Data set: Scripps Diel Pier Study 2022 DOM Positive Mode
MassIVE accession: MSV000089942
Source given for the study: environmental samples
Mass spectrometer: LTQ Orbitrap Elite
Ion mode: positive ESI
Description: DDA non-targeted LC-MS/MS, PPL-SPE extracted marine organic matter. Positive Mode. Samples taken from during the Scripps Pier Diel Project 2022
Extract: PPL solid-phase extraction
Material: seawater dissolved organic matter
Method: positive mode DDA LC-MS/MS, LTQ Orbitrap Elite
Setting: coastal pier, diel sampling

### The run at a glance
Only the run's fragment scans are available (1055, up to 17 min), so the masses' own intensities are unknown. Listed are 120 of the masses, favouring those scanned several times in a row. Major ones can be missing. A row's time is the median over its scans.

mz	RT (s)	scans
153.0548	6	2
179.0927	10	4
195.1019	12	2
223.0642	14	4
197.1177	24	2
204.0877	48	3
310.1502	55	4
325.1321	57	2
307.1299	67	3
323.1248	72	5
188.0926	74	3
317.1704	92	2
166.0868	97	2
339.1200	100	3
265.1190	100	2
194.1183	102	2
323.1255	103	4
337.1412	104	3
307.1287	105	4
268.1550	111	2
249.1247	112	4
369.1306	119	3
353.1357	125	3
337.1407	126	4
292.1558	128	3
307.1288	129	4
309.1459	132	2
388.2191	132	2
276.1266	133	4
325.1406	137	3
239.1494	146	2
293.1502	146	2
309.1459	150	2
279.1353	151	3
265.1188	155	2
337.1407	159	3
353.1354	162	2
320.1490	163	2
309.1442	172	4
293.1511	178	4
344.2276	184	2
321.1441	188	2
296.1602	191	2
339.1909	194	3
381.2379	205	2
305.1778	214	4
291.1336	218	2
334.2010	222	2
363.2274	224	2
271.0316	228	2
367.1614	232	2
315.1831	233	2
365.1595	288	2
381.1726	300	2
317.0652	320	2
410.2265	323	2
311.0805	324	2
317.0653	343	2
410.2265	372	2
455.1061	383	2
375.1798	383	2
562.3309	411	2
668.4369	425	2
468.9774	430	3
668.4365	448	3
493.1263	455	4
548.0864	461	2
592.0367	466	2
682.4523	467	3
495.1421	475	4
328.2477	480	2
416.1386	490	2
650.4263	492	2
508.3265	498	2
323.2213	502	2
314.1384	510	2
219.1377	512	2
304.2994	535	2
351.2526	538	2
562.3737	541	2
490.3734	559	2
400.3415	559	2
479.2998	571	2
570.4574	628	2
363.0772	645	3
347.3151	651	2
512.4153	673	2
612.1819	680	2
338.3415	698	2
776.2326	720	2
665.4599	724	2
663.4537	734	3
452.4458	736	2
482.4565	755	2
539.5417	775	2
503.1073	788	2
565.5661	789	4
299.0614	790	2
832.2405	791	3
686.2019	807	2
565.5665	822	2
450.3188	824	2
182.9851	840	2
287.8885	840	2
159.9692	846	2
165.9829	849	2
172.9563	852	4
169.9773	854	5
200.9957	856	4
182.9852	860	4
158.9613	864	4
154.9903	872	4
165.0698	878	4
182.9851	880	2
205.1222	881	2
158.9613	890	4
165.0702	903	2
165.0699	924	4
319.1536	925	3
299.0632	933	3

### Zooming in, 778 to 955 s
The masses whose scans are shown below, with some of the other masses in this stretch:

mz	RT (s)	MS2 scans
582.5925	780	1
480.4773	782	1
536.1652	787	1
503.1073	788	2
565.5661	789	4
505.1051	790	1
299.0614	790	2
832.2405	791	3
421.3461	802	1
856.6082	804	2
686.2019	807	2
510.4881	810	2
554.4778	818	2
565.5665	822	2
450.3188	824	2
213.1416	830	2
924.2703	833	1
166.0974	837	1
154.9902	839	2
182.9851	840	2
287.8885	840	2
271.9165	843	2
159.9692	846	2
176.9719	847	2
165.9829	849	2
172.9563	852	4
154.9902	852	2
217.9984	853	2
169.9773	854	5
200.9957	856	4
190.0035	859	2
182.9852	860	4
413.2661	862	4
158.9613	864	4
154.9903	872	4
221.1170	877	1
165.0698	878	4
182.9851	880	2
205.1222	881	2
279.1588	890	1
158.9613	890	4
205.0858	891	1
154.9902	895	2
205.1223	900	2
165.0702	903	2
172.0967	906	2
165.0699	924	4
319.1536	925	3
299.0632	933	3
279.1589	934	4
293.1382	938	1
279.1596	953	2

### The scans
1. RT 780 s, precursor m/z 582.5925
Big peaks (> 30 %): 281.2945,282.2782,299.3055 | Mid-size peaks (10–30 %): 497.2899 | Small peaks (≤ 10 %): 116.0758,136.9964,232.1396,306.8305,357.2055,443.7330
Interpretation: Composition C36H76N3O2+; not identified further. Another ion of the same compound would help confirm this.

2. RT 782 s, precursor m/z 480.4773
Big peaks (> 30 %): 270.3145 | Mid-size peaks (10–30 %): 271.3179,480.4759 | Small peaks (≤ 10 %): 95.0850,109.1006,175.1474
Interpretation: Tentative composition C31H62NO2+.

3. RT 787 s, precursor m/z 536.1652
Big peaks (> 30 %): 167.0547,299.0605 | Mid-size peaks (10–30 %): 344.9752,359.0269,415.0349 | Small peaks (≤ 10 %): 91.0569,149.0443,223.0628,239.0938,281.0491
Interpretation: Likely siloxane background ion.

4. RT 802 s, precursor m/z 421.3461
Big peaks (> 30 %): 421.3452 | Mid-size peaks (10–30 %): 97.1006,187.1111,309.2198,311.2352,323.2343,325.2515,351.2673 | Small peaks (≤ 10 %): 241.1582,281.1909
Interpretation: Fragments: 351.2673 C25H35O+, 325.2515 C23H33O+. Composition C30H45O+; not identified further.

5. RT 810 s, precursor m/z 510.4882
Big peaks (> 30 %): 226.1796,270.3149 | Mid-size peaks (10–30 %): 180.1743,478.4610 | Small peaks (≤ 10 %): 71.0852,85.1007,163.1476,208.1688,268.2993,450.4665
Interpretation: Ion C32H64NO3+, likely [M+H]+ of C32H63NO3; structure open.

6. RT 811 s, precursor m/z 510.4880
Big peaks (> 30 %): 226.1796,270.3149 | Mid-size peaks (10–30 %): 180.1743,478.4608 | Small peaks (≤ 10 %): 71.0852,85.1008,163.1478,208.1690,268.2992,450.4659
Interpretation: Assigned product ions: 478.4608 C31H60NO2+, 270.3149 C18H40N+, 226.1796 C13H24NO2+, 180.1743 C12H22N+. Ion C32H64NO3+, likely [M+H]+ of C32H63NO3; structure open.

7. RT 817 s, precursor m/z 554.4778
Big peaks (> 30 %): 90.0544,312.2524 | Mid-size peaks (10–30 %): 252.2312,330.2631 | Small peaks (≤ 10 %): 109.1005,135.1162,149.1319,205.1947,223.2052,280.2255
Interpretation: Fragment formulas: 312.2524 C18H34NO3+, 90.0544 C3H8NO2+. Composition C33H64NO5+; not identified further.

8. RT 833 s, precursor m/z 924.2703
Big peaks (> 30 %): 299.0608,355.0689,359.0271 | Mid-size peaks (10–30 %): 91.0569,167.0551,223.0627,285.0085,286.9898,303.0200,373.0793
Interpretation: Likely siloxane background ion.

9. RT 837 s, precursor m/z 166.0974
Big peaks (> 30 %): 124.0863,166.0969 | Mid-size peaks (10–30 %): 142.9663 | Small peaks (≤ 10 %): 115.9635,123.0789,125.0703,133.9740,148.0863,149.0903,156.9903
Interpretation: Mass differences fit C2H2O to 124.0863. Peaks explained: 125.0703 C6H9N2O+, 124.0863 C6H10N3+. Ion C8H12N3O+, likely [M+H]+ of C8H11N3O; structure open.
Structure candidates for C8H11N3O [M+H]+, most likely first: N-(2,5-dimethylpyrimidin-4-yl)acetamide, CC(=O)Nc1nc(C)ncc1C (in silico), p=8%; N-(4,6-dimethylpyrimidin-2-yl)acetamide, CC(=O)Nc1nc(C)cc(C)n1, p=4%; other, p=88%

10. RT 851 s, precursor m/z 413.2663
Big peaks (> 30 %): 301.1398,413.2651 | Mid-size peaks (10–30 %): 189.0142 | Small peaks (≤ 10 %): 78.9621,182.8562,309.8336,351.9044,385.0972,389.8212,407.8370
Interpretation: Fragments: 301.1398 C16H22NaO4+, 189.0142 C8H6NaO4+. Ion C24H38NaO4+, likely [M+Na]+ of C24H38O4; structure open.

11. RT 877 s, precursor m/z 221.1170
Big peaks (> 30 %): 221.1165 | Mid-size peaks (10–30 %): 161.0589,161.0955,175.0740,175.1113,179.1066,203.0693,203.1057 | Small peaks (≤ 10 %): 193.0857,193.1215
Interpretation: Fragment formulas: 203.1057 C13H15O2+, 175.1113 C12H15O+, 175.0740 C11H11O2+, 161.0955 C11H13O+. Composition C13H17O3+; not identified further.

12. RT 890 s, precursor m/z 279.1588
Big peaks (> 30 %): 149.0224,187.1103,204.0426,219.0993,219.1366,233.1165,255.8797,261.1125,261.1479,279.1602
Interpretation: Fragment formulas: 261.1479 C16H21O3+, 233.1165 C14H17O3+, 219.1366 C14H19O2+, 187.1103 C13H15O+, 149.0224 C8H5O3+. Composition C16H23O4+; not identified further.

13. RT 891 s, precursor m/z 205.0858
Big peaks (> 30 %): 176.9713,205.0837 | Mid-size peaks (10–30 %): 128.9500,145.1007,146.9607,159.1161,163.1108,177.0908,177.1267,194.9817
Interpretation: Mass differences fit CO to 177.0908. Composition C12H13O3+; not identified further. This scan alone may not settle the call.

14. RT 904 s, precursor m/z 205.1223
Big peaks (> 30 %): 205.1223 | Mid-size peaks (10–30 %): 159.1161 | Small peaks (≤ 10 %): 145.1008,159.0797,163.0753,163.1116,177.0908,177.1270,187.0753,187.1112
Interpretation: Fragment formulas: 187.1112 C13H15O+, 177.1270 C12H17O+, 177.0908 C11H13O2+, 159.1161 C12H15+, 159.0797 C11H11O+, 145.1008 C11H13+. Composition C13H17O2+; not identified further.

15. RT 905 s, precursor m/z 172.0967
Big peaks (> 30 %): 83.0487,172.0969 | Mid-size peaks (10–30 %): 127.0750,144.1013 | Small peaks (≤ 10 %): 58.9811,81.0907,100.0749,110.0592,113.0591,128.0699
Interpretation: Assigned ions: 144.1013 C7H14NO2+, 128.0699 C6H10NO2+, 127.0750 C7H11O2+, 100.0749 C5H10NO+, 83.0487 C5H7O+. Tentative composition C8H14NO3+.

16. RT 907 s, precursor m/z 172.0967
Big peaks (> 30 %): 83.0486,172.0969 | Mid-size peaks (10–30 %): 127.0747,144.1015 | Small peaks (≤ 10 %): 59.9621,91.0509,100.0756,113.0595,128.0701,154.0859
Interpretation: Assigned product ions: 144.1015 C7H14NO2+, 128.0701 C6H10NO2+, 127.0747 C7H11O2+, 83.0486 C5H7O+. Tentative composition C8H14NO3+.

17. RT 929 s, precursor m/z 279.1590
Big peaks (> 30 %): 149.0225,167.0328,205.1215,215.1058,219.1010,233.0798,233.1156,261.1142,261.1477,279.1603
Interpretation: Fragments: 233.1156 C14H17O3+, 219.1010 C13H15O3+. Ion C16H23O4+, likely [M+H]+ of C16H22O4; structure open.
Structure candidates for C16H22O4 [M+H]+, most likely first: Dibutyl phthalate, CCCCOC(=O)c1ccccc1C(=O)OCCCC, p=16%; Dibutyl terephthalate, CCCCOC(=O)c1ccc(C(=O)OCCCC)cc1, p=4%; other, p=80%

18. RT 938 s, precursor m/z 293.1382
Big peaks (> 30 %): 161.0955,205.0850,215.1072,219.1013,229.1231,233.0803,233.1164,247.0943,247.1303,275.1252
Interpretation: Mass differences fit C2H4O2 to 233.1164, C5H8O4 to 161.0955. No formula scored well. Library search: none.

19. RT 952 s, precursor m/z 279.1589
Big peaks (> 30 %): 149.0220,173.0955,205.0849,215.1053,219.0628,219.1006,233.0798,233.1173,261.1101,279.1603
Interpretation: Mass differences fit C2H6O to 233.1173. Fragments: 233.1173 C14H17O3+, 219.1006 C13H15O3+, 215.1053 C14H15O2+, 173.0955 C12H13O+. Ion C16H23O4+, likely [M+H]+ of C16H22O4; structure open.
Structure candidates for C16H22O4 [M+H]+, most likely first: Dibutyl phthalate, CCCCOC(=O)c1ccccc1C(=O)OCCCC, p=13%; other, p=87%

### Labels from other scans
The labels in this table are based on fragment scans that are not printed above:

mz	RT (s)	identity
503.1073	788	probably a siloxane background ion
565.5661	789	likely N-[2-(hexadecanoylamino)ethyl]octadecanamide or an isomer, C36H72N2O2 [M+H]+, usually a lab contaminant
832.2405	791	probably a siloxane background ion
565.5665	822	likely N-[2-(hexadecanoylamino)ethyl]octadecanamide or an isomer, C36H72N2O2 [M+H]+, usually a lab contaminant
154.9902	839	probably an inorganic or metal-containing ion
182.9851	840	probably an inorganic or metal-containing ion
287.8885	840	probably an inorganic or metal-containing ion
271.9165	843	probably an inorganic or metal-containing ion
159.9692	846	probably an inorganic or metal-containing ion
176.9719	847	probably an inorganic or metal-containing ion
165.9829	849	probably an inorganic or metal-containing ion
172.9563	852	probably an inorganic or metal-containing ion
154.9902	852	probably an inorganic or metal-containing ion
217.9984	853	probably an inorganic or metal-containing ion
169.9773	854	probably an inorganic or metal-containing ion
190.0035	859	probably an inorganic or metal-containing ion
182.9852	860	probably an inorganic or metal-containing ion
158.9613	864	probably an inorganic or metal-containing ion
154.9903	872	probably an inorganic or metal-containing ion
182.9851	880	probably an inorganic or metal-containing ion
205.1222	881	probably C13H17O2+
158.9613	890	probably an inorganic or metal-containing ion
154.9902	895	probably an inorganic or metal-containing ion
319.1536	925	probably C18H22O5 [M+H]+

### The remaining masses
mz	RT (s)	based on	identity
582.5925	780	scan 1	probably C36H76N3O2+
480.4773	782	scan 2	tentatively C31H62NO2+
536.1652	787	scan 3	probably a siloxane background ion
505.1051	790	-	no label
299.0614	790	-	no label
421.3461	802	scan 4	C30H45O+
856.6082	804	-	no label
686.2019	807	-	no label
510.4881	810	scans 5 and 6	probably C32H63NO3 [M+H]+
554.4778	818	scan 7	C33H64NO5+
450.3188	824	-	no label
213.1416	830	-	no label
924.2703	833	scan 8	probably a siloxane background ion
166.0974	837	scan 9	probably C8H11N3O [M+H]+
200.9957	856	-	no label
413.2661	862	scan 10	probably C24H38O4 [M+Na]+
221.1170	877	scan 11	C13H17O3+
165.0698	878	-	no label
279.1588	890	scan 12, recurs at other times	C16H23O4+ (perhaps background, or a peak's tail)
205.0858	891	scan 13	probably C12H13O3+
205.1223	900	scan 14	C13H17O2+
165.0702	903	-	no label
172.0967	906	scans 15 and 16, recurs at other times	tentatively C8H14NO3+ (perhaps background, or a peak's tail)
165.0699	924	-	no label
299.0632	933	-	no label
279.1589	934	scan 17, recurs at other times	probably C16H22O4 [M+H]+ (perhaps background, or a peak's tail)
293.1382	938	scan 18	no label
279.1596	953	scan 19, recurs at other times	probably C16H22O4 [M+H]+ (perhaps background, or a peak's tail)